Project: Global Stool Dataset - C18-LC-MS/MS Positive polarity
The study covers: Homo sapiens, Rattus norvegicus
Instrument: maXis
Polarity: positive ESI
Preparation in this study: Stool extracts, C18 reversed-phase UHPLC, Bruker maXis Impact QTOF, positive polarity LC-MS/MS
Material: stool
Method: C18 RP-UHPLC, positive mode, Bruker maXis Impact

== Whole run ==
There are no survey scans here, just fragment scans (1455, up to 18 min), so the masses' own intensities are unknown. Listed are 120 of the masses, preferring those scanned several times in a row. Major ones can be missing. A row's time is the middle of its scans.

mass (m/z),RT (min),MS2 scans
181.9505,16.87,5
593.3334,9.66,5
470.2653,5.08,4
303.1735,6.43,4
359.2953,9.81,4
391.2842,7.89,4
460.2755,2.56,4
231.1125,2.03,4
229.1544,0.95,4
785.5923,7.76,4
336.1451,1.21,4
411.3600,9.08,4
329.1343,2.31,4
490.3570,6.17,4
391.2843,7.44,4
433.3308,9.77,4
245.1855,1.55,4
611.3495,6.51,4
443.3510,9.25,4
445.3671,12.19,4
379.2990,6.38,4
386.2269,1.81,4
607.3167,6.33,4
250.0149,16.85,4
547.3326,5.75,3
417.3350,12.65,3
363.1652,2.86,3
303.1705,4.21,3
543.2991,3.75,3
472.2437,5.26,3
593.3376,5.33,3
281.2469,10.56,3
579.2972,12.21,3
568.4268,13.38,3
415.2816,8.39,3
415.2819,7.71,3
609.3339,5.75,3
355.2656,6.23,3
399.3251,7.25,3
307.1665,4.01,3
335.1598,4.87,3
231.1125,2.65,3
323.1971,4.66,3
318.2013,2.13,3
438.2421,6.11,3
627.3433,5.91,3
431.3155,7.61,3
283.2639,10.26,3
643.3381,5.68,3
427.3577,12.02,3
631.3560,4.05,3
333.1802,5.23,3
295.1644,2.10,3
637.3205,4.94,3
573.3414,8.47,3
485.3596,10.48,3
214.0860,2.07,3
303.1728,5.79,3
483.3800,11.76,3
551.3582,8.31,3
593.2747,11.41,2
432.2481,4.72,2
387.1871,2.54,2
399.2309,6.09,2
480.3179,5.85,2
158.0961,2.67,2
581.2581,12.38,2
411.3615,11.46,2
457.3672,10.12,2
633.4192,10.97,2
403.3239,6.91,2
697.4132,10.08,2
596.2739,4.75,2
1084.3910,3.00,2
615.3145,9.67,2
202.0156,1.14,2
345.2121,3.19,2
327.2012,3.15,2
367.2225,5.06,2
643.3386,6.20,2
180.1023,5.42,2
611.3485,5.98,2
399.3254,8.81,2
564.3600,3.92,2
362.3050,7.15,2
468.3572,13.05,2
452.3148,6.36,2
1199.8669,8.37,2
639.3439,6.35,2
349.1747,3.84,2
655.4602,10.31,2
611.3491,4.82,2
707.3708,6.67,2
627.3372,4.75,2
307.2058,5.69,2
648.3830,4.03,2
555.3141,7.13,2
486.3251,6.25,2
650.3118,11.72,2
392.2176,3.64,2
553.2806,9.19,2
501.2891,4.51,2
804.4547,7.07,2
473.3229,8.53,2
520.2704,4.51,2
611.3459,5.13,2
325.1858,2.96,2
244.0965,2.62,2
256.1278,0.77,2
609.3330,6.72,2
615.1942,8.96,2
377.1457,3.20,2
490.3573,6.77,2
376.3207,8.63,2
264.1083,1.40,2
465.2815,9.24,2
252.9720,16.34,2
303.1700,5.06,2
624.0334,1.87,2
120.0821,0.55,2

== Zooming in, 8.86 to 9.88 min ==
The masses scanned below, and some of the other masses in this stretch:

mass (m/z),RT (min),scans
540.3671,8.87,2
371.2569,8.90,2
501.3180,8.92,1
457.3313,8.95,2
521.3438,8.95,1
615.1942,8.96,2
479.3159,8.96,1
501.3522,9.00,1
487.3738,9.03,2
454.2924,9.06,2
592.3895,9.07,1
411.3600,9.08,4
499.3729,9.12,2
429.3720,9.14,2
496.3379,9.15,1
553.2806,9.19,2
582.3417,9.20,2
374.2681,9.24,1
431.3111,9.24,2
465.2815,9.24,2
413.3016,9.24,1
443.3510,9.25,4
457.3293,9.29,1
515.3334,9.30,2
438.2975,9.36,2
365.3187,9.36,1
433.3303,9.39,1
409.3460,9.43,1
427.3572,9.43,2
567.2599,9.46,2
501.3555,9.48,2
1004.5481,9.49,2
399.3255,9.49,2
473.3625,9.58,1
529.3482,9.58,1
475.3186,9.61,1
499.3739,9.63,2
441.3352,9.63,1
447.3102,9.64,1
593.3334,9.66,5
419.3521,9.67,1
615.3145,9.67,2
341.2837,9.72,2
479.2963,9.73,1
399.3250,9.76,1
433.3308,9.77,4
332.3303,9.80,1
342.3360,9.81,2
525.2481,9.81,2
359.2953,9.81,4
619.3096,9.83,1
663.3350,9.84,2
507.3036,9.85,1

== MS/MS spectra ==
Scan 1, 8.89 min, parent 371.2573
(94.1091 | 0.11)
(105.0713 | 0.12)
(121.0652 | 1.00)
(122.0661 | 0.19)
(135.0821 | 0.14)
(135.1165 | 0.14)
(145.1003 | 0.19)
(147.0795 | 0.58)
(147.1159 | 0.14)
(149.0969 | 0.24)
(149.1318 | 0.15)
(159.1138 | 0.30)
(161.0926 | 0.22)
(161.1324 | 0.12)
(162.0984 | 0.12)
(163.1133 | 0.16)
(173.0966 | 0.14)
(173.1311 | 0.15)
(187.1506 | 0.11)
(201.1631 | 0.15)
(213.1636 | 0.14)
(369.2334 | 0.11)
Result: Composition C24H35O3+; not identified further. (p = 0.98).
Fragment ions:
  121.0652 C8H9O+
  135.1165 C10H15+
  145.1003 C11H13+
  147.0795 C10H11O+
  147.1159 C11H15+
  149.1318 C11H17+
  161.1324 C12H17+
  173.0966 C12H13O+
  201.1631 C15H21+
  213.1636 C16H21+

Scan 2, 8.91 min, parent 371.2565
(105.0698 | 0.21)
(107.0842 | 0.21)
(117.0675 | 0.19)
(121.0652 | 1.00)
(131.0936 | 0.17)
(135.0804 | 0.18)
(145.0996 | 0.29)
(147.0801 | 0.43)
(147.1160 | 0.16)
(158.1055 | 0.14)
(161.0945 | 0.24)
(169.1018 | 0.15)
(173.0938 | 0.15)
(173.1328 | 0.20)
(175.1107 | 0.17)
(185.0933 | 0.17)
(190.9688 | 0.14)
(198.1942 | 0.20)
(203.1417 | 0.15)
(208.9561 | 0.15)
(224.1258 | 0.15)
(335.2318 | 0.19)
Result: Composition C24H35O3+; not identified further. A better scan would help confirm this.

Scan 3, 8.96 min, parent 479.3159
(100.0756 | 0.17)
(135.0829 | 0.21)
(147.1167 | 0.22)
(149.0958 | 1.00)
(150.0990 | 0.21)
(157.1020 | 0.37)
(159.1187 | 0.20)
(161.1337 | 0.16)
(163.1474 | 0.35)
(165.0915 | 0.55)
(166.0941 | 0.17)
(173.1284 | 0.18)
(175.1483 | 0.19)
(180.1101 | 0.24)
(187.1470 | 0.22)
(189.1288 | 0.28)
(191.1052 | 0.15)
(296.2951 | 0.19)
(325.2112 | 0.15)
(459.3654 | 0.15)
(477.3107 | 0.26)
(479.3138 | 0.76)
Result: Tentative composition C31H43O4+. Much of the strong signal is not assigned to this ion.

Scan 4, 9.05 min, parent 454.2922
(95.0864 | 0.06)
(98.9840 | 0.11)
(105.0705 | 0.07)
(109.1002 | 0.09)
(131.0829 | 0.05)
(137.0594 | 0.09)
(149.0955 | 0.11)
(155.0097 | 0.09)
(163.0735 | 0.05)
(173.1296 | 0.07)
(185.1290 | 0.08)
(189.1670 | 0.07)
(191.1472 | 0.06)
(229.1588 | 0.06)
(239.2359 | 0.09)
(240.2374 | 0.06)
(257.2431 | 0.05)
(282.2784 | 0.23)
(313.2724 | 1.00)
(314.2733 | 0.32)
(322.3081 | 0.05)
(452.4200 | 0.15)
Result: Fragments are those of a lysophosphatidylethanolamine. Mass fits LPE 16:0, C21H44NO7P, as [M+H]+. Branching and the place of the chain on the backbone are not determined.
Fragment ions:
  98.9840 H4O4P+
  105.0705 C8H9+
  109.1002 C8H13+
  137.0594 C8H9O2+
  149.0955 C10H13O+
  155.0097 C3H8O5P+
  229.1588 C16H21O+
  239.2359 C16H31O+
  282.2784 C18H36NO+
  313.2724 C19H37O3+

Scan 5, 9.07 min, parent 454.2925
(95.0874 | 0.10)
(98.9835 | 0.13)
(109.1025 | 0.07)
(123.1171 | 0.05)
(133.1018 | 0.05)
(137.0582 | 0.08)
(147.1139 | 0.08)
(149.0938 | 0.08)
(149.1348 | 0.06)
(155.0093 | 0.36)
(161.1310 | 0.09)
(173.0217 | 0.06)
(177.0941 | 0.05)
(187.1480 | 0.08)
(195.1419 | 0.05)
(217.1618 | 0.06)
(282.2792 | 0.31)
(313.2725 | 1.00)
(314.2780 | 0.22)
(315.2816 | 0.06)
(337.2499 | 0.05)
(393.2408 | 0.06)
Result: lysophosphatidylethanolamine; LPE 16:0; C21H44NO7P; [M+H]+.
Fragment ions:
  98.9835 H4O4P+
  123.1171 C9H15+
  133.1018 C10H13+
  155.0093 C3H8O5P+
  187.1480 C14H19+
  282.2792 C18H36NO+
  313.2725 C19H37O3+
  337.2499 C17H38O4P+

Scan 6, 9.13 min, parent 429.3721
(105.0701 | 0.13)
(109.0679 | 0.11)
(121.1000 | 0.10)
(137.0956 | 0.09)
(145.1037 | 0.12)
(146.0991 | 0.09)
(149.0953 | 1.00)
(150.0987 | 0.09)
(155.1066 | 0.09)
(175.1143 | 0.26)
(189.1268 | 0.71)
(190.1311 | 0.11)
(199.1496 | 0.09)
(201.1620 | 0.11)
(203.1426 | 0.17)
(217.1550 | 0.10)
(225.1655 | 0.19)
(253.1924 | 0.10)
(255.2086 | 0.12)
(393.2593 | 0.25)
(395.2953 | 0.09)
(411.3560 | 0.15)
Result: Composition C29H49O2+; not identified further. (p = 0.97).
Fragment ions:
  105.0701 C8H9+
  121.1000 C9H13+
  137.0956 C9H13O+
  149.0953 C10H13O+
  155.1066 C9H15O2+
  189.1268 C13H17O+
  203.1426 C14H19O+

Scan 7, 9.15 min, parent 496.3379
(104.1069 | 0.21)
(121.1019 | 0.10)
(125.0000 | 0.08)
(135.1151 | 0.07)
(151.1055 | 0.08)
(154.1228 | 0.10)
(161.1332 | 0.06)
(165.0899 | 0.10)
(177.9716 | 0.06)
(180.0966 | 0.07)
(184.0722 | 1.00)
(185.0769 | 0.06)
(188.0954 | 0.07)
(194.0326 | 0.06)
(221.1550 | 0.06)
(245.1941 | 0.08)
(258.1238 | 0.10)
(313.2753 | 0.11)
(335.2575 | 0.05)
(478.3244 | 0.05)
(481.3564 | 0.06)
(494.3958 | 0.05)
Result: Level 3: LPC 16:0 | C24H50NO7P | [M+H]+.
Fragment ions:
  104.1069 C5H14NO+
  121.1019 C9H13+
  125.0000 C2H6O4P+
  154.1228 C9H16NO+
  165.0899 C10H13O2+
  184.0722 C5H15NO4P+
  313.2753 C22H35N+•
  335.2575 C21H35O3+

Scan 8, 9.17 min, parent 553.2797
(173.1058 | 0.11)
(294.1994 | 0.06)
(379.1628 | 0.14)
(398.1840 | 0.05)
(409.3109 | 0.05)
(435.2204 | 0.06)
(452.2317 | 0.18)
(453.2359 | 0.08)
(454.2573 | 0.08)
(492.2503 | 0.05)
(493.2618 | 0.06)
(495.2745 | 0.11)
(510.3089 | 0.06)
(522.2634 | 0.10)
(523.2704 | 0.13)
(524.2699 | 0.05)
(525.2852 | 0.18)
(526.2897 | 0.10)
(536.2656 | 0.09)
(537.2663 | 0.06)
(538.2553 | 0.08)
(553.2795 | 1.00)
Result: Neutral losses: CO to 525.2852.

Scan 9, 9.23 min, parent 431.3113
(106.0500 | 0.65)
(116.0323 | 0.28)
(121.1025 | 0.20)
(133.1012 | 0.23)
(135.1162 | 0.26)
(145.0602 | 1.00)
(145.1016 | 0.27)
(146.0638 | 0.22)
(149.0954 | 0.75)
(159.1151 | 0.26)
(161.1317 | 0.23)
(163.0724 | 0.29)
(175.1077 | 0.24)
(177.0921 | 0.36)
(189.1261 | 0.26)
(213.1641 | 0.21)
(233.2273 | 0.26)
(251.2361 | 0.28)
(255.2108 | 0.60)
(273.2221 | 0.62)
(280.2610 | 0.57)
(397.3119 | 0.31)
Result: C22H43N2O6+; most likely C22H42N2O6 as [M+H]+. No structure assigned. (p = 0.94). Class: Carboxylic acids and derivatives.
Fragment ions:
  106.0500 C3H8NO3+
  133.1012 C10H13+
  135.1162 C10H15+
  145.0602 C5H9N2O3+
  145.1016 C11H13+
  149.0954 C10H13O+
  161.1317 C12H17+
  175.1077 C7H15N2O3+
  189.1261 C13H17O+
  213.1641 C16H21+
  251.2361 C17H31O+
  255.2108 C19H27+

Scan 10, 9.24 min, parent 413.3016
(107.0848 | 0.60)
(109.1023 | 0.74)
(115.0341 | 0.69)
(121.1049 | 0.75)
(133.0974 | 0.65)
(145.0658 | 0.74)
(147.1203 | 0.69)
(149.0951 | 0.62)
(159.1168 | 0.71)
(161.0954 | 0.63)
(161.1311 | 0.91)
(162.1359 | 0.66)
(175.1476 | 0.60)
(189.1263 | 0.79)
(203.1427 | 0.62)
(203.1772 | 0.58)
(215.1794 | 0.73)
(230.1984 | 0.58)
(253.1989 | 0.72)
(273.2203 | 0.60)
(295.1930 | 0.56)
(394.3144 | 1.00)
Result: Tentative composition C22H41N2O5+. This ion alone may not settle the call. (p = 0.66).
Fragment ions:
  107.0848 C8H11+
  133.0974 C5H13N2O2+
  149.0951 C10H13O+
  159.1168 C12H15+
  161.0954 C11H13O+
  175.1476 C13H19+
  189.1263 C13H17O+
  203.1427 C14H19O+
  215.1794 C16H23+
  273.2203 C19H29O+
  295.1930 C20H25NO+•

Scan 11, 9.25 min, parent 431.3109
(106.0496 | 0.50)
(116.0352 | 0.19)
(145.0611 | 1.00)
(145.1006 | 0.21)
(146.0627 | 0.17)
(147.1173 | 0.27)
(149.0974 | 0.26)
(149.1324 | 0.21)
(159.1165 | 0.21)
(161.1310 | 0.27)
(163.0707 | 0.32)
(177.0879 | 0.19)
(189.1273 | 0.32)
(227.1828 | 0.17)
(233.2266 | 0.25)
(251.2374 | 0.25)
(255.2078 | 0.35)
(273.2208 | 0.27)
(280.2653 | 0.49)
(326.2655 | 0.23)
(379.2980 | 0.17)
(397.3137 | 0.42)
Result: C22H43N2O6+; most likely C22H42N2O6 as [M+H]+. No structure assigned. (p = 0.95).
Fragment ions:
  106.0496 C3H8NO3+
  145.0611 C5H9N2O3+
  145.1006 C11H13+
  147.1173 C11H15+
  149.1324 C11H17+
  159.1165 C12H15+
  163.0707 C5H11N2O4+
  189.1273 C13H17O+
  233.2266 C17H29+
  251.2374 C17H31O+
  273.2208 C19H29O+

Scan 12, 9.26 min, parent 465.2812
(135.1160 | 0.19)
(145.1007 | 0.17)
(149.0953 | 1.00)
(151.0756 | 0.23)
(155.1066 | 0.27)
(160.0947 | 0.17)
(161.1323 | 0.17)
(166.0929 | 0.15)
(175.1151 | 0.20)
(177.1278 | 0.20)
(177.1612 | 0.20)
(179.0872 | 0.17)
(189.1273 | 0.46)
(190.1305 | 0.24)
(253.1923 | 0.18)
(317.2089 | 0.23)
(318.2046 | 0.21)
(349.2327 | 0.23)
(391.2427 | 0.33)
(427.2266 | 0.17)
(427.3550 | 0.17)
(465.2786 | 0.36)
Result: Low-mass fragments fit 161.1323 C12H17+, 155.1066 C9H15O2+, 151.0756 C9H11O2+, 149.0953 C10H13O+, 145.1007 C11H13+, 135.1160 C10H15+.

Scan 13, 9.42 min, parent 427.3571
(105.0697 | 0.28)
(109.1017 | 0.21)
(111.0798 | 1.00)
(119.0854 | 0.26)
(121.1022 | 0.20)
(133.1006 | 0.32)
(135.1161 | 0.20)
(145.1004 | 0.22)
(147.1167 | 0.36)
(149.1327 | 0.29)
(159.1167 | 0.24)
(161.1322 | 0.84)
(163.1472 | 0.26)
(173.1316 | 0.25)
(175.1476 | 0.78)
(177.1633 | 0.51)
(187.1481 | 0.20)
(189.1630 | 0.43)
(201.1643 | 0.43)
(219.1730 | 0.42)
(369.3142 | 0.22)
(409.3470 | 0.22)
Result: Composition C29H47O2+; not identified further. (p = 1.00).
Fragment ions:
  105.0697 C8H9+
  109.1017 C8H13+
  111.0798 C7H11O+
  119.0854 C9H11+
  133.1006 C10H13+
  135.1161 C10H15+
  145.1004 C11H13+
  147.1167 C11H15+
  149.1327 C11H17+
  159.1167 C12H15+
  161.1322 C12H17+
  163.1472 C12H19+
  173.1316 C13H17+
  175.1476 C13H19+
  177.1633 C13H21+
  187.1481 C14H19+
  189.1630 C14H21+
  201.1643 C15H21+
  219.1730 C15H23O+
  369.3142 C26H41O+ loss of C3H6O
  409.3470 C29H45O+ loss of H2O

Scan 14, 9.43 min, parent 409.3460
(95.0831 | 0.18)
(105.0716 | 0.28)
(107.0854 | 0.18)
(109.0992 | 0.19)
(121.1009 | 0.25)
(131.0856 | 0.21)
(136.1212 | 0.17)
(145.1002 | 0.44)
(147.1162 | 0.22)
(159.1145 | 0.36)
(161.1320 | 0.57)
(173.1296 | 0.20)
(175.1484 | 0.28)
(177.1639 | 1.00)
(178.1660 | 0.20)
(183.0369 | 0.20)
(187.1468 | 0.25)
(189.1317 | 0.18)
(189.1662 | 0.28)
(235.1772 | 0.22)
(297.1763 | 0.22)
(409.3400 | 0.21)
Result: Tentative composition C29H45O+.

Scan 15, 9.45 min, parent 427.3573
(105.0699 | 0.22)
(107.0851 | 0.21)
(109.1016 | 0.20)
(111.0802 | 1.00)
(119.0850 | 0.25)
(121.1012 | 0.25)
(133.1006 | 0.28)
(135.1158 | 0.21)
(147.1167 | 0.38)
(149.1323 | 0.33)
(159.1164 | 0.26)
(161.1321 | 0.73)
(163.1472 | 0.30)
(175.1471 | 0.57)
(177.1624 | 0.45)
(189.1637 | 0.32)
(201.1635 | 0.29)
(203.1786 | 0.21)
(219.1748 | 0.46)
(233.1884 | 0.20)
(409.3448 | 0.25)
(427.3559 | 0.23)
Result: Composition C29H47O2+; not identified further. (p = 1.00).
Fragment ions:
  105.0699 C8H9+
  107.0851 C8H11+
  109.1016 C8H13+
  111.0802 C7H11O+
  119.0850 C9H11+
  121.1012 C9H13+
  133.1006 C10H13+
  135.1158 C10H15+
  147.1167 C11H15+
  149.1323 C11H17+
  159.1164 C12H15+
  161.1321 C12H17+
  163.1472 C12H19+
  175.1471 C13H19+
  177.1624 C13H21+
  189.1637 C14H21+
  201.1635 C15H21+
  203.1786 C15H23+
  219.1748 C15H23O+
  409.3448 C29H45O+ loss of H2O
  427.3559 C29H47O2+ (precursor)

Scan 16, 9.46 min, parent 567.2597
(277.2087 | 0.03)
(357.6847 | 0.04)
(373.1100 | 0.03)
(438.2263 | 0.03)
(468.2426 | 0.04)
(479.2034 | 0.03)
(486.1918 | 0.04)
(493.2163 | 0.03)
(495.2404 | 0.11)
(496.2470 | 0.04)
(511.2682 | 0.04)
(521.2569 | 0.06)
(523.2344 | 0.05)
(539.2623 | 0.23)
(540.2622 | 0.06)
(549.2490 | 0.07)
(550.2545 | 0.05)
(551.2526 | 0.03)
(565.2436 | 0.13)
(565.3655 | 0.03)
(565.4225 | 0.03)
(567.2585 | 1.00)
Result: Tentative composition C33H35N4O5+.

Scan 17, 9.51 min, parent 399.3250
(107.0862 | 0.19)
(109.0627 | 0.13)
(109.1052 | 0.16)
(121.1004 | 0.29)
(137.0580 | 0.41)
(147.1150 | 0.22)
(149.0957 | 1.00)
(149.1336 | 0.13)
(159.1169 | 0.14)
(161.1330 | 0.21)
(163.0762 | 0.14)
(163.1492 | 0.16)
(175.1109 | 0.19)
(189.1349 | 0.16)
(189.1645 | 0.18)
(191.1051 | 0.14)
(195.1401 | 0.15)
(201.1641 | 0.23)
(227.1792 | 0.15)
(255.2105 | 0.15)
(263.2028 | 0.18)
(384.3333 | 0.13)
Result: Tentative composition C27H43O2+.

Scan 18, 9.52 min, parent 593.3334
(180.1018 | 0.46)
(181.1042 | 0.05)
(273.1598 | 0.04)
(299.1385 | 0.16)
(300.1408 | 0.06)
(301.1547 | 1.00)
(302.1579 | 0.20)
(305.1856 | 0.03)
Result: Composition C33H45N4O6+; not identified further. (p = 1.00). Class: Tetrapyrroles and derivatives.
Fragment ions:
  180.1018 C10H14NO2+
  273.1598 C16H21N2O2+
  299.1385 C17H19N2O3+
  301.1547 C17H21N2O3+

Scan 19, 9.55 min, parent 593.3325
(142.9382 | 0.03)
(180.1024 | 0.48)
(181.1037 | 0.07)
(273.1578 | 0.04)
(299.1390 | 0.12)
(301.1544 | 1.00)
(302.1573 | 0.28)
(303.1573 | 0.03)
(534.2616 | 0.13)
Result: C33H45N4O6+; most likely C33H44N4O6 as [M+H]+. No structure assigned. (p = 0.96). Class: Tetrapyrroles and derivatives.
Candidates for C33H44N4O6 [M+H]+, with the chance of each:
  0.45 Urobilinogen, CCC1=C(C)C(Cc2[nH]c(Cc3[nH]c(CC4NC(=O)C(C)=C4CC)c(C)c3CCC(=O)O)c(CCC(=O)O)c2C)NC1=O
  0.55 none of these
Fragment ions:
  180.1024 C10H14NO2+
  299.1390 C17H19N2O3+
  301.1544 C17H21N2O3+

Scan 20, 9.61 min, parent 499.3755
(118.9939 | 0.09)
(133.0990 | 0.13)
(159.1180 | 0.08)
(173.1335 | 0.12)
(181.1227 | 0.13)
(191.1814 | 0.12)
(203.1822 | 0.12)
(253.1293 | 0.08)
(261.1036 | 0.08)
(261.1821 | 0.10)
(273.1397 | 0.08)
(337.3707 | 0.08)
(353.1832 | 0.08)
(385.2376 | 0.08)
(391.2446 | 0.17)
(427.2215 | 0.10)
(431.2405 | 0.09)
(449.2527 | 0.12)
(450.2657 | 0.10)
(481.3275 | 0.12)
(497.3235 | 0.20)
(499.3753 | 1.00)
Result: Tentative composition C30H52NaO4+.

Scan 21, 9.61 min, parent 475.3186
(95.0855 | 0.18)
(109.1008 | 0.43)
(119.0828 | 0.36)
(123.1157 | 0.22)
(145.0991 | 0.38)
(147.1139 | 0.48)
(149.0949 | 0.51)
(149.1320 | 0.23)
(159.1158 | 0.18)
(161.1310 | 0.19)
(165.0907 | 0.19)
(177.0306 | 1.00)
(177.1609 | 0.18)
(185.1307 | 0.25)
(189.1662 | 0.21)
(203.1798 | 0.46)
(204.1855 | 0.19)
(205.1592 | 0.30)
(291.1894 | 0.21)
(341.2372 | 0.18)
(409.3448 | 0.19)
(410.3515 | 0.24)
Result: Low-mass fragments fit 149.1320 C11H17+, 109.1008 C8H13+, 95.0855 C7H11+.

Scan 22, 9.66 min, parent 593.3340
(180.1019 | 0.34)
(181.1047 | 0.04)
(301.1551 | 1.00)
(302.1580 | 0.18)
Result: Composition C33H45N4O6+; not identified further. (p = 1.00). Class: Tetrapyrroles and derivatives.
Fragment ions:
  180.1019 C10H14NO2+
  301.1551 C17H21N2O3+

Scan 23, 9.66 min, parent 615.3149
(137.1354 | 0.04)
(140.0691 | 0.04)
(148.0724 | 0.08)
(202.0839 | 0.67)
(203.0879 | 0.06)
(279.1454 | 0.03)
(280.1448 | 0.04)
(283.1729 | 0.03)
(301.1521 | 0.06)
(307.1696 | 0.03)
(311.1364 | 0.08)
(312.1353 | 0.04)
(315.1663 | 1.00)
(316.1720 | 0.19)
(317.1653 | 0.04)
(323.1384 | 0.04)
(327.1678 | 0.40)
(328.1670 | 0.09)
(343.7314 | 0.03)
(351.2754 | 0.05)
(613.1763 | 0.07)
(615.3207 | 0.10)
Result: Appears at about the same time as scan 19, and together they fit one molecule, C33H44N4O6, as [M+H]+ there and [M+Na]+ here. The ion is then C33H44N4NaO6+.
Candidates for C33H44N4O6 [M+Na]+, with the chance of each:
  0.14 C=CC1=C(C)C(Cc2[nH]c(CC3=C(CCC(=O)O)C(C)C(=CC4NC(=O)C(C)C4CC)N3)c(CCC(=O)O)c2C)NC1=O
  0.86 none of these
Fragment ions:
  148.0724 C7H11NNaO+
  202.0839 C10H13NNaO2+
  301.1521 C15H22N2NaO3+
  311.1364 C16H20N2NaO3+
  327.1678 C17H24N2NaO3+
  328.1670 C21H23NNaO+
  615.3207 C33H44N4NaO6+ (precursor)

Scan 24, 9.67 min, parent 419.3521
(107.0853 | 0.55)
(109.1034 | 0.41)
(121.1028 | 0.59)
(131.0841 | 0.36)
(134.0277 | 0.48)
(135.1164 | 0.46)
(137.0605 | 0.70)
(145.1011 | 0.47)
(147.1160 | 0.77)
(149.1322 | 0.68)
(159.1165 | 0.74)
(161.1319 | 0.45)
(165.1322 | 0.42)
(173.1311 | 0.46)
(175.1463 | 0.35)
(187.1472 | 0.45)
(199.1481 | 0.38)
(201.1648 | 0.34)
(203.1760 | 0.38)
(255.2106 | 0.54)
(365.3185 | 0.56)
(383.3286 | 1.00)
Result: Composition C27H47O3+; not identified further. (p = 1.00). Class: Steroids and steroid derivatives.
Fragment ions:
  107.0853 C8H11+
  135.1164 C10H15+
  145.1011 C11H13+
  147.1160 C11H15+
  149.1322 C11H17+
  159.1165 C12H15+
  161.1319 C12H17+
  173.1311 C13H17+
  187.1472 C14H19+
  199.1481 C15H19+
  365.3185 C27H41+ loss of 3 H2O
  383.3286 C27H43O+ loss of 2 H2O

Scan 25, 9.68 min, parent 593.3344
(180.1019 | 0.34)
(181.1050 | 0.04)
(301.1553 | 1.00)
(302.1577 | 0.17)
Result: Composition C33H45N4O6+; not identified further.

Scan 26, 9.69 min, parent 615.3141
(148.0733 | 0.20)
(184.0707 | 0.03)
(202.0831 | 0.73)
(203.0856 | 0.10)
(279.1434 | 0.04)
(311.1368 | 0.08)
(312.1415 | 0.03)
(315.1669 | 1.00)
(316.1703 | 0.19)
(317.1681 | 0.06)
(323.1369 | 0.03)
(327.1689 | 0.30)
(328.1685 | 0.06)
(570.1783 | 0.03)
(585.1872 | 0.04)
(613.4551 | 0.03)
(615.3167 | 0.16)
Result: Comes out with scan 19, and together they fit one molecule, C33H44N4O6, as [M+H]+ there and [M+Na]+ here. The ion is then C33H44N4NaO6+.
Candidates for C33H44N4O6 [M+Na]+, with the chance of each:
  0.14 C=CC1=C(C)C(Cc2[nH]c(CC3=C(CCC(=O)O)C(C)C(=CC4NC(=O)C(C)C4CC)N3)c(CCC(=O)O)c2C)NC1=O
  0.86 none of these
Fragment ions:
  148.0733 C7H11NNaO+
  202.0831 C10H13NNaO2+
  311.1368 C16H20N2NaO3+
  315.1669 C16H24N2NaO3+
  317.1681 C12H26N2NaO6+
  327.1689 C19H23N2O3+
  328.1685 C23H22NO+
  615.3167 C33H44N4NaO6+ (precursor)

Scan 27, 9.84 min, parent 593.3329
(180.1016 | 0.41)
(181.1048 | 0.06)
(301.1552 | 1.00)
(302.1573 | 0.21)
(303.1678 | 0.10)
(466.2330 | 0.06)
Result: C33H45N4O6+; most likely C33H44N4O6 as [M+H]+. No structure assigned.

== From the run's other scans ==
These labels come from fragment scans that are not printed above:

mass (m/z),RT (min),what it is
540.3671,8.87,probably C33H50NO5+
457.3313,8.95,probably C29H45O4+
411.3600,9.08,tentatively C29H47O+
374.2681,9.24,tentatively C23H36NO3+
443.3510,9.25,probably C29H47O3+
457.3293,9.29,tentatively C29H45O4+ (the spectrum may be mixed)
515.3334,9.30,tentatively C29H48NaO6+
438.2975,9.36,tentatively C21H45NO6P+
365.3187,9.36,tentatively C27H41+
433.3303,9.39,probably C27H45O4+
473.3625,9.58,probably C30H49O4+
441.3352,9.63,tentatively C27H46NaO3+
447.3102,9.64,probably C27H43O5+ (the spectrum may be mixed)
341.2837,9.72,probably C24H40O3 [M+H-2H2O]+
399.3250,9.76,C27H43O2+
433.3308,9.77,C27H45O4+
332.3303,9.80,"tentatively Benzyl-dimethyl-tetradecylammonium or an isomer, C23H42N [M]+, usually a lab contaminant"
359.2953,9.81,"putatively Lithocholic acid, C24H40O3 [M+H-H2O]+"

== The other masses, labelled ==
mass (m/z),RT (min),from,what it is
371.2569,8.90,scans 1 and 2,C24H35O3+
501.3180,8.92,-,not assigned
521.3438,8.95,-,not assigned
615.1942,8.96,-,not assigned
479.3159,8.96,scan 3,tentatively C31H43O4+ (the spectrum may be mixed)
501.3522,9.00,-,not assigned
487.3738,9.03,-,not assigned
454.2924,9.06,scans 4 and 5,"LPE 16:0, C21H44NO7P [M+H]+"
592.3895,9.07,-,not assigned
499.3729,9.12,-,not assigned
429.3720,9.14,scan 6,C29H49O2+
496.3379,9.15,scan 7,"LPC 16:0, C24H50NO7P [M+H]+"
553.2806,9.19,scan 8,not assigned
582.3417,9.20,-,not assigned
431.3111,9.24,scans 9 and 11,probably C22H42N2O6 [M+H]+
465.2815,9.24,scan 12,not assigned
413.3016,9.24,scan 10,tentatively C22H41N2O5+
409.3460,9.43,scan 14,tentatively C29H45O+
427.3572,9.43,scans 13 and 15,C29H47O2+
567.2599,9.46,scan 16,tentatively C33H35N4O5+
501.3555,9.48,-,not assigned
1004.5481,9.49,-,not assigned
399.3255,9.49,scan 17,tentatively C27H43O2+
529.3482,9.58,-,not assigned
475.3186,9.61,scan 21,not assigned
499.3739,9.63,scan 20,tentatively C30H52NaO4+
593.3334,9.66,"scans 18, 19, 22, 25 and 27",probably C33H44N4O6 [M+H]+
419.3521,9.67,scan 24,C27H47O3+
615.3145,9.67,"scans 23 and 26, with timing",probably [M+Na]+ of the molecule that gives 593.3334 (C33H44N4O6)
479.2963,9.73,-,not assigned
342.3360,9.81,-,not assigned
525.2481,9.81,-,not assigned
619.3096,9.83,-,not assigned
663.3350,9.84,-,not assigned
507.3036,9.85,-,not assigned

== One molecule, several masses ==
- At 9.66 min, 2 masses probably come from one molecule, C33H44N4O6: 593.3334 [M+H]+ and 615.3145 [M+Na]+.